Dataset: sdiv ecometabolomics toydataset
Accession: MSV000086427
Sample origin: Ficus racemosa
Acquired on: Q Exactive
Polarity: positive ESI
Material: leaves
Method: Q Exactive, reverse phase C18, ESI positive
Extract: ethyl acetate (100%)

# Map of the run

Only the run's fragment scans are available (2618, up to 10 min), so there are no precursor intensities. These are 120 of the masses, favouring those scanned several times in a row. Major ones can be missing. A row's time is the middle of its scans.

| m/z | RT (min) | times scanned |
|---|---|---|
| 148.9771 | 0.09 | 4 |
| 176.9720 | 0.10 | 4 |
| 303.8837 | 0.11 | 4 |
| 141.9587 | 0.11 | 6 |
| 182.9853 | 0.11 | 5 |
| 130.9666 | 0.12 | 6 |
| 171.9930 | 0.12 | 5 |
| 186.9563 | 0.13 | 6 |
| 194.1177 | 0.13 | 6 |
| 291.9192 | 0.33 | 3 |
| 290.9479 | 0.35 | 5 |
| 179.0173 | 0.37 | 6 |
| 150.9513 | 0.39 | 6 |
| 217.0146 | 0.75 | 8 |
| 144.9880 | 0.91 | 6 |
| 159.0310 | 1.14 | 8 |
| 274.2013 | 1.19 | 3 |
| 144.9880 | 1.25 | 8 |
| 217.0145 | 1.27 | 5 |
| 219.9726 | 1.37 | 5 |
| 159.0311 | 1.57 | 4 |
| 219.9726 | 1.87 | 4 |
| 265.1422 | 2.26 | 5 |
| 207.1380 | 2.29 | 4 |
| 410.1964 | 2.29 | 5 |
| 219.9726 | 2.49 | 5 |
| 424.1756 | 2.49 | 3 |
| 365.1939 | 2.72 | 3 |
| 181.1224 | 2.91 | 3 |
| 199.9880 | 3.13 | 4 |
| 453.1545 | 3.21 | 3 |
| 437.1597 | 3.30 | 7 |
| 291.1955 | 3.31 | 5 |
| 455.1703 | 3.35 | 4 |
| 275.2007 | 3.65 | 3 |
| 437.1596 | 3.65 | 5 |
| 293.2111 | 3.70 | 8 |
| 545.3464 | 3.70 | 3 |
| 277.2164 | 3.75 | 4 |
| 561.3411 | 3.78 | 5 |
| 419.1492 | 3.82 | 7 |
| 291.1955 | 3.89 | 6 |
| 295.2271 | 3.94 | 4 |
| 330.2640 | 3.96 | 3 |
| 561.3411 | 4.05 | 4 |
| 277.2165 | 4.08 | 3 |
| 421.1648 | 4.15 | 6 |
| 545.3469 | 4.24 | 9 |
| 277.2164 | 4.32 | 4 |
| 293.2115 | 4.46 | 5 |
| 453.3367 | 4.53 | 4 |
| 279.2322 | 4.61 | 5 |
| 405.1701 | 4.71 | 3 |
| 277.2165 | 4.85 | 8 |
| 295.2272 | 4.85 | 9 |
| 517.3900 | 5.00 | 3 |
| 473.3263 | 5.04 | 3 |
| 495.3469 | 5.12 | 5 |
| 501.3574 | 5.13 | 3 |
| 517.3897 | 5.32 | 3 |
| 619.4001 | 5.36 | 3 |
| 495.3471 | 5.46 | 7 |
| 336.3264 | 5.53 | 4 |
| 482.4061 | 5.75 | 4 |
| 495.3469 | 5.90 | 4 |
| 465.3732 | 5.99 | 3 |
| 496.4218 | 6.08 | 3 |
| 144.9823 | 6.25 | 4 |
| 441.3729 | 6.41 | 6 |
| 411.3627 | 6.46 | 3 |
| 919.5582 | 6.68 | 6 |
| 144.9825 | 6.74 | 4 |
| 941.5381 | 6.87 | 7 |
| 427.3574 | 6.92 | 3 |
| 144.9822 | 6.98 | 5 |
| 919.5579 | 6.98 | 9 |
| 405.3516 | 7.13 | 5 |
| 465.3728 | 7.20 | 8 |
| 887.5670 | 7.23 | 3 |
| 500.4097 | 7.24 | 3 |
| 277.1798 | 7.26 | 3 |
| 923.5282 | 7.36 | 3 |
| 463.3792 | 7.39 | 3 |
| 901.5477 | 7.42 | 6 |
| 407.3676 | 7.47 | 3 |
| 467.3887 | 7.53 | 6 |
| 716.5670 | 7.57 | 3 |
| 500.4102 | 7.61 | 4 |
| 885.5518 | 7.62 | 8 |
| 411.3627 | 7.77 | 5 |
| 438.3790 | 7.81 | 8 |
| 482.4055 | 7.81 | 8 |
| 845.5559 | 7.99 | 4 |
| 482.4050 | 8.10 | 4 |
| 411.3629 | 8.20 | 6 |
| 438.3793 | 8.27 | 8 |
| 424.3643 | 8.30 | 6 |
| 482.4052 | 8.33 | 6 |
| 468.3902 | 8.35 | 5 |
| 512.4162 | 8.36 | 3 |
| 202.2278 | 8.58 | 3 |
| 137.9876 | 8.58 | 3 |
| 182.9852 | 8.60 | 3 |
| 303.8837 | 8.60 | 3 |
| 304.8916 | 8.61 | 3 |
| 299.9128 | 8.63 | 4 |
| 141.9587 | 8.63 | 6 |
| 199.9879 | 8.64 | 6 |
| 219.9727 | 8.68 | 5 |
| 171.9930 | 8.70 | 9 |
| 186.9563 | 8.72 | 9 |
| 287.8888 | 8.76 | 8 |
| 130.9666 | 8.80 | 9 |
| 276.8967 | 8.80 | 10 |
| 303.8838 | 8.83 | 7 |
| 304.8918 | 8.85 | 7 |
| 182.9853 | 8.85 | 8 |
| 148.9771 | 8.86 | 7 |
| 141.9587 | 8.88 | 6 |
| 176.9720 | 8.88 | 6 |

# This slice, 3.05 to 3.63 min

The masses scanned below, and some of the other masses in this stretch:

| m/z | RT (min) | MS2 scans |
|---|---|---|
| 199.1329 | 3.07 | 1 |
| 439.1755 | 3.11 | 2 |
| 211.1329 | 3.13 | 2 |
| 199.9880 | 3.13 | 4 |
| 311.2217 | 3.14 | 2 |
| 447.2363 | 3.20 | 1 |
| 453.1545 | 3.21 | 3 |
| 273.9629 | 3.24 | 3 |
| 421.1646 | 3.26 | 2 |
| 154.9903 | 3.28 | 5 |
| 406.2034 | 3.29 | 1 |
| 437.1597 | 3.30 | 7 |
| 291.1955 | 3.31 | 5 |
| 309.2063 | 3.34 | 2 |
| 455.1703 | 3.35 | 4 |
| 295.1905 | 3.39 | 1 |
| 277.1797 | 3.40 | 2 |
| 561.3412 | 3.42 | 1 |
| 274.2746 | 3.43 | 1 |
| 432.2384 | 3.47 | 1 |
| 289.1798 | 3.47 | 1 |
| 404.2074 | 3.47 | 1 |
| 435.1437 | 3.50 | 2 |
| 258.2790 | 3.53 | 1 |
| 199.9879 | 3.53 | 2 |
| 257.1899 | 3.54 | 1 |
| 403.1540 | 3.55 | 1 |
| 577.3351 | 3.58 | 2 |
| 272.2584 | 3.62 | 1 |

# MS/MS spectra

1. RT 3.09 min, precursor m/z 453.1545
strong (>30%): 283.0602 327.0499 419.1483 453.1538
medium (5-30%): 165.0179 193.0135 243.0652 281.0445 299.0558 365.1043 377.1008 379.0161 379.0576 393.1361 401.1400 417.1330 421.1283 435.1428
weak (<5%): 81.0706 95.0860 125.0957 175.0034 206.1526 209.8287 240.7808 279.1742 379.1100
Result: Best ion formula, uncertain: C25H25O8+.

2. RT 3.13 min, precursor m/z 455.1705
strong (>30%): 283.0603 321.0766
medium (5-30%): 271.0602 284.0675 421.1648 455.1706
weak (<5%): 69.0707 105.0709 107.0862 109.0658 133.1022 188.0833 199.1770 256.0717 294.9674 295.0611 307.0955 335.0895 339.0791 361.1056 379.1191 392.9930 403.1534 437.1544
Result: Likely formula C25H26O8 ([M+H]+, ion C25H27O8+).

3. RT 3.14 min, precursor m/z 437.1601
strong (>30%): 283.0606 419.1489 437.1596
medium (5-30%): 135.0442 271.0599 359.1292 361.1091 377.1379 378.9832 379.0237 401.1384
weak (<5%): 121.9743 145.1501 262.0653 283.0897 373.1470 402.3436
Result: Elutes with scan 2, and together they fit one molecule, C25H26O8, as [M+H]+ there and [M+H-H2O]+ here. The ion is then C25H25O7+.

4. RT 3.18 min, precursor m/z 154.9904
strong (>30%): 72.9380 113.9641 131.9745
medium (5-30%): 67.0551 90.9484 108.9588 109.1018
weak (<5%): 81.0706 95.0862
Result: Likely inorganic or metal-containing ion. Estimated probability 0.80.

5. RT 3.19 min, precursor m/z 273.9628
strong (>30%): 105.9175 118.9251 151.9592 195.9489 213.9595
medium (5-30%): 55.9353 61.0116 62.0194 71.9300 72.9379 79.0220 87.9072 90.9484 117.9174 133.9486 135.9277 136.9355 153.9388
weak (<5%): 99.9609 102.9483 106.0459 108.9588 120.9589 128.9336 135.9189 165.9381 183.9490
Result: Likely inorganic or metal-containing ion. Estimated probability 0.80.

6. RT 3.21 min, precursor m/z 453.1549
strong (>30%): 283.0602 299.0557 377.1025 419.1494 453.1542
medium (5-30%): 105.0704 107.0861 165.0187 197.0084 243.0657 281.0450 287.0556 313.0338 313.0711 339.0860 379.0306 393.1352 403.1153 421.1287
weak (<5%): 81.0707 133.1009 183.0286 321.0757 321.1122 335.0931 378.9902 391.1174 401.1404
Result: Best ion formula, uncertain: C25H25O8+. Estimated probability 0.80.
Fragment ions: 105.0704 C8H9+; 107.0861 C8H11+; 165.0187 C8H5O4+; 183.0286 C8H7O5+; 197.0084 C8H5O6+; 243.0657 C14H11O4+; 281.0450 C16H9O5+; 287.0556 C15H11O6+; 299.0557 C16H11O6+; 313.0711 C17H13O6+; 377.1025 C22H17O6+; 393.1352 C23H21O6+; 421.1287 C24H21O7+; 453.1542 C25H25O8+ (precursor)
Structure candidates for C25H24O8 [M+H]+, most likely first: CC1(C)C=Cc2c(cc(O)c3c(=O)c4c(oc23)-c2ccc(O)cc2OC(C(C)(C)OO)C4)O1: 0.10; other: 0.90

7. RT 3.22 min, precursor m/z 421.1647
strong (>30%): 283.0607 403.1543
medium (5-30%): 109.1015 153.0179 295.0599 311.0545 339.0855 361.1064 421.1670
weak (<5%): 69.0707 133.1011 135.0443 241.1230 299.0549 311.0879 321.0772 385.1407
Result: Likely formula C25H24O6 ([M+H]+, ion C25H25O6+).

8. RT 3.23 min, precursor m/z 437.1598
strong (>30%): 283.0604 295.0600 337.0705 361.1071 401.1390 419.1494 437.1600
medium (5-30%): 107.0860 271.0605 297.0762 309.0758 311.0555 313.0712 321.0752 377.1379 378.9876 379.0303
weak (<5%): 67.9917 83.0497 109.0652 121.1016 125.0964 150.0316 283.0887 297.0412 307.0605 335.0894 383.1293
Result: Appears at about the same time as scan 2, and the two masses fit one molecule, C25H26O8, as [M+H]+ there and [M+H-H2O]+ here. So this ion is probably C25H25O7+.
Fragment ions: 107.0860 C8H11+; 125.0964 C8H13O+; 271.0605 C15H11O5+; 283.0604 C16H11O5+; 297.0762 C17H13O5+; 311.0555 C17H11O6+; 313.0712 C17H13O6+; 401.1390 C25H21O5+; 419.1494 C25H23O6+; 437.1600 C25H25O7+ (precursor)

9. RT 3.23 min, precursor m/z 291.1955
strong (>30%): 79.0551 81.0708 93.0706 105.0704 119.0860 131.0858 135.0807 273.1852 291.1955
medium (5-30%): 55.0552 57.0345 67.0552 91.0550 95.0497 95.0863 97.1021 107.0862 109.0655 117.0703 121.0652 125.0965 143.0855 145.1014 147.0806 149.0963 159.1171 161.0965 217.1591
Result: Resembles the [M+H-H2O]+ spectrum of FA 18:3;O2 (m/z 293.2111); the precursor differs by -H2. That gives C18H27O3+. The formula is firmer than the structure.
Fragment ions: 55.0552 C4H7+; 57.0345 C3H5O+; 67.0552 C5H7+; 79.0551 C6H7+; 81.0708 C6H9+; 91.0550 C7H7+; 93.0706 C7H9+; 95.0497 C6H7O+; 95.0863 C7H11+; 97.1021 C7H13+; 105.0704 C8H9+; 107.0862 C8H11+; 109.0655 C7H9O+; 117.0703 C9H9+; 119.0860 C9H11+; 121.0652 C8H9O+; 125.0965 C8H13O+; 131.0858 C10H11+; 135.0807 C9H11O+; 143.0855 C11H11+; 145.1014 C11H13+; 147.0806 C10H11O+; 149.0963 C10H13O+; 159.1171 C12H15+; 161.0965 C11H13O+; 273.1852 C18H25O2+; 291.1955 C18H27O3+ (precursor)

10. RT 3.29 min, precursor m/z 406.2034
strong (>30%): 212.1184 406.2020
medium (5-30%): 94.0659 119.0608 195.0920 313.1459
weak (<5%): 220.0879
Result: The ion is C26H24N5+. Estimated probability 0.98. Likely class: Benzene and substituted derivatives.
Fragment ions: 94.0659 C6H8N+; 119.0608 C7H7N2+; 195.0920 C13H11N2+; 212.1184 C13H14N3+; 313.1459 C20H17N4+; 406.2020 C26H24N5+ (precursor)

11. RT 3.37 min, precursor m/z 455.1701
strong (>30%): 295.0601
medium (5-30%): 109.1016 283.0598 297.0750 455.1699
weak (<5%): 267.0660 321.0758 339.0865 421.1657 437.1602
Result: Best ion formula, uncertain: C25H27O8+.

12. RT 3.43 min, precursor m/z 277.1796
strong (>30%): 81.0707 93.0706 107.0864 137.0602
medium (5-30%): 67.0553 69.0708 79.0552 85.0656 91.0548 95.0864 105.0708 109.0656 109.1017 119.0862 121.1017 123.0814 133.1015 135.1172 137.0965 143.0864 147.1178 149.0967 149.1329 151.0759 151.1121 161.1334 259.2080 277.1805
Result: The ion is C17H25O3+. Estimated probability 1.00.
Fragment ions: 67.0553 C5H7+; 69.0708 C5H9+; 79.0552 C6H7+; 81.0707 C6H9+; 85.0656 C5H9O+; 91.0548 C7H7+; 93.0706 C7H9+; 95.0864 C7H11+; 105.0708 C8H9+; 107.0864 C8H11+; 109.0656 C7H9O+; 109.1017 C8H13+; 119.0862 C9H11+; 123.0814 C8H11O+; 135.1172 C10H15+; 137.0602 C8H9O2+; 137.0965 C9H13O+; 143.0864 C11H11+; 147.1178 C11H15+; 149.0967 C10H13O+; 149.1329 C11H17+; 151.0759 C9H11O2+; 151.1121 C10H15O+; 161.1334 C12H17+; 277.1805 C17H25O3+ (precursor)

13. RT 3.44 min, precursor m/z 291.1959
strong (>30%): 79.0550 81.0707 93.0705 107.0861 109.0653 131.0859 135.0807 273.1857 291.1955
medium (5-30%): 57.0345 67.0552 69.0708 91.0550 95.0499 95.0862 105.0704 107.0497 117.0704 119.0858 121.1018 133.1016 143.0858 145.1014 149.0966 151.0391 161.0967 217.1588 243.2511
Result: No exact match. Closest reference: FA 18:3;O2 ([M+H-H2O]+ 293.2111), shifted by -2.0157 (-H2). Ion formula C18H27O3+. Treat the relationship as a lead only.
Fragment ions: 57.0345 C3H5O+; 67.0552 C5H7+; 69.0708 C5H9+; 79.0550 C6H7+; 81.0707 C6H9+; 91.0550 C7H7+; 93.0705 C7H9+; 95.0499 C6H7O+; 95.0862 C7H11+; 105.0704 C8H9+; 107.0497 C7H7O+; 107.0861 C8H11+; 109.0653 C7H9O+; 117.0704 C9H9+; 119.0858 C9H11+; 131.0859 C10H11+; 135.0807 C9H11O+; 143.0858 C11H11+; 145.1014 C11H13+; 149.0966 C10H13O+; 161.0967 C11H13O+; 273.1857 C18H25O2+; 291.1955 C18H27O3+ (precursor)

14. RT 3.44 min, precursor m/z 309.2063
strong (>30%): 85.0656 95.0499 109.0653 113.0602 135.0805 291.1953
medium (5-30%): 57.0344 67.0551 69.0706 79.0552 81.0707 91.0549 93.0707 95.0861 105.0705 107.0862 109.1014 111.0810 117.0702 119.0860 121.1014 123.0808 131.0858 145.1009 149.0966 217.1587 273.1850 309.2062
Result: The ion is C18H29O4+. Estimated probability 0.97.
Fragment ions: 57.0344 C3H5O+; 67.0551 C5H7+; 69.0706 C5H9+; 79.0552 C6H7+; 81.0707 C6H9+; 85.0656 C5H9O+; 91.0549 C7H7+; 93.0707 C7H9+; 95.0499 C6H7O+; 95.0861 C7H11+; 105.0705 C8H9+; 107.0862 C8H11+; 109.0653 C7H9O+; 109.1014 C8H13+; 111.0810 C7H11O+; 113.0602 C6H9O2+; 117.0702 C9H9+; 119.0860 C9H11+; 123.0808 C8H11O+; 131.0858 C10H11+; 135.0805 C9H11O+; 145.1009 C11H13+; 149.0966 C10H13O+; 309.2062 C18H29O4+ (precursor)
Structure candidates for C18H28O4 [M+H]+, most likely first: 9-L1-PhytoP (LMFA02030005), CCC1=C(C=CC(O)CCCCCCCC(=O)O)CCC1=O: 0.11; other: 0.89

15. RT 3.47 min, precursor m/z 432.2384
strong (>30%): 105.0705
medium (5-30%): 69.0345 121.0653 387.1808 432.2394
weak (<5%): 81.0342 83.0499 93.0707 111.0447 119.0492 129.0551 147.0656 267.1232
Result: Best ion formula, uncertain: C24H34NO6+. Estimated probability 0.85.
Fragment ions: 69.0345 C4H5O+; 93.0707 C7H9+; 105.0705 C8H9+; 121.0653 C8H9O+; 147.0656 C6H11O4+; 267.1232 C14H19O5+; 387.1808 C22H27O6+; 432.2394 C24H34NO6+ (precursor)

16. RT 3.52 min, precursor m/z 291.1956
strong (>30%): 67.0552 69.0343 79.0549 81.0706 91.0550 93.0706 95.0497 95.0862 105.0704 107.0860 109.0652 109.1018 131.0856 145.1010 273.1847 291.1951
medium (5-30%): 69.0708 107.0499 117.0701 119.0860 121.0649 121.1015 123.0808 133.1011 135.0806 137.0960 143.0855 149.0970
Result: The ion is C18H27O3+. Estimated probability 1.00.
Fragment ions: 67.0552 C5H7+; 69.0343 C4H5O+; 69.0708 C5H9+; 79.0549 C6H7+; 81.0706 C6H9+; 91.0550 C7H7+; 93.0706 C7H9+; 95.0497 C6H7O+; 95.0862 C7H11+; 105.0704 C8H9+; 107.0499 C7H7O+; 107.0860 C8H11+; 109.0652 C7H9O+; 109.1018 C8H13+; 117.0701 C9H9+; 119.0860 C9H11+; 121.0649 C8H9O+; 123.0808 C8H11O+; 131.0856 C10H11+; 135.0806 C9H11O+; 137.0960 C9H13O+; 143.0855 C11H11+; 145.1010 C11H13+; 149.0970 C10H13O+; 291.1951 C18H27O3+ (precursor)

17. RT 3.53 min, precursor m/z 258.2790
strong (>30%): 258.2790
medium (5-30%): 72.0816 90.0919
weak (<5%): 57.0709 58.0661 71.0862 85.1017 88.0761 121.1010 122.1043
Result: Likely formula C16H36NO ([M]+, ion C16H36NO+). Estimated probability 0.96. Likely class: Organonitrogen compounds.
Fragment ions: 57.0709 C4H9+; 71.0862 C5H11+; 72.0816 C4H10N+; 88.0761 C4H10NO+; 90.0919 C4H12NO+; 258.2790 C16H36NO+ (precursor)
Structure candidates for C16H36NO [M]+, most likely first: dodecyl-(2-hydroxyethyl)-dimethylazanium, CCCCCCCCCCCC[N+](C)(C)CCO: 0.59; other: 0.41

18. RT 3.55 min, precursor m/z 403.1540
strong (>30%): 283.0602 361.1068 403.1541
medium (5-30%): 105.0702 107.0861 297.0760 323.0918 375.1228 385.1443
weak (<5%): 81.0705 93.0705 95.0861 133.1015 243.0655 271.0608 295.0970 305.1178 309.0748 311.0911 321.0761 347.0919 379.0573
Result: Likely formula C25H22O5 ([M+H]+, ion C25H23O5+).

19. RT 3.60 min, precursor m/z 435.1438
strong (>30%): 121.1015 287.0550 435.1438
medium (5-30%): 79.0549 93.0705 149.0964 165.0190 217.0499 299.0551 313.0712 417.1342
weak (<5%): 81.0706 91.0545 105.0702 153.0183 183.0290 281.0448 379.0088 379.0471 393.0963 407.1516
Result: Likely formula C25H22O7 ([M+H]+, ion C25H23O7+).

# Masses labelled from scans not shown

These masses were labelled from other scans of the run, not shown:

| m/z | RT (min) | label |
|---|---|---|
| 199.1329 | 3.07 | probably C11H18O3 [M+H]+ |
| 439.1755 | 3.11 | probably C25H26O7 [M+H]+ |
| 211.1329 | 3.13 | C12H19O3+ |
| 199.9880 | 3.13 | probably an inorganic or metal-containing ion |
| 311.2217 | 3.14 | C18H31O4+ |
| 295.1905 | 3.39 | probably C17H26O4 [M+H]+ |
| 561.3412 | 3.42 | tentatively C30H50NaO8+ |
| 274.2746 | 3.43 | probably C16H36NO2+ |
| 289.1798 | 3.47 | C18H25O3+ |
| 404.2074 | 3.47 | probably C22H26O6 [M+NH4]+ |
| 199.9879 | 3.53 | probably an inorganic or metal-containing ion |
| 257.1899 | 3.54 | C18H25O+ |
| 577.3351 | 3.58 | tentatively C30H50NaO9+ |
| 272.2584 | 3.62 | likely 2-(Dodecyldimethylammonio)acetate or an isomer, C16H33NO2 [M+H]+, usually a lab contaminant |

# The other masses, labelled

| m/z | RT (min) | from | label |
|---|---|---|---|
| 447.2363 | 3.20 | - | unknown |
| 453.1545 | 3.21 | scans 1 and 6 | tentatively C25H25O8+ |
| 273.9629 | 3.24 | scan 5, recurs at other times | probably an inorganic or metal-containing ion (perhaps background, or a peak's tail) |
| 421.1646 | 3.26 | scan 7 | probably C25H24O6 [M+H]+ |
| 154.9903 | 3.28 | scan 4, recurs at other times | probably an inorganic or metal-containing ion (perhaps background, or a peak's tail) |
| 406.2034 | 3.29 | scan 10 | C26H24N5+ |
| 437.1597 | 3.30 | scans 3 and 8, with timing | probably [M+H-H2O]+ of the molecule that gives 455.1703 (C25H26O8) |
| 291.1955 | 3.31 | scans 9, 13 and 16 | C18H27O3+ |
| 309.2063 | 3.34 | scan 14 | C18H29O4+ |
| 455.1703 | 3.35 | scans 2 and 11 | probably C25H26O8 [M+H]+ |
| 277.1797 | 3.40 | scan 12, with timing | probably [M+H-H2O]+ of the molecule that gives 295.1905 (C17H26O4) |
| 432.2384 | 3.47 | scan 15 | tentatively C24H34NO6+ |
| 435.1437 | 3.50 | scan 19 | probably C25H22O7 [M+H]+ |
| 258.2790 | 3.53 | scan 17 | probably C16H36NO [M]+ |
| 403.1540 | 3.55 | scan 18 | probably C25H22O5 [M+H]+ |

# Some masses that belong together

- At 3.35 min, 2 masses probably come from one molecule, C25H26O8: 455.1703 [M+H]+ and 437.1597 [M+H-H2O]+.
- At 3.39 min, 2 masses probably come from one molecule, C17H26O4: 295.1905 [M+H]+ and 277.1797 [M+H-H2O]+.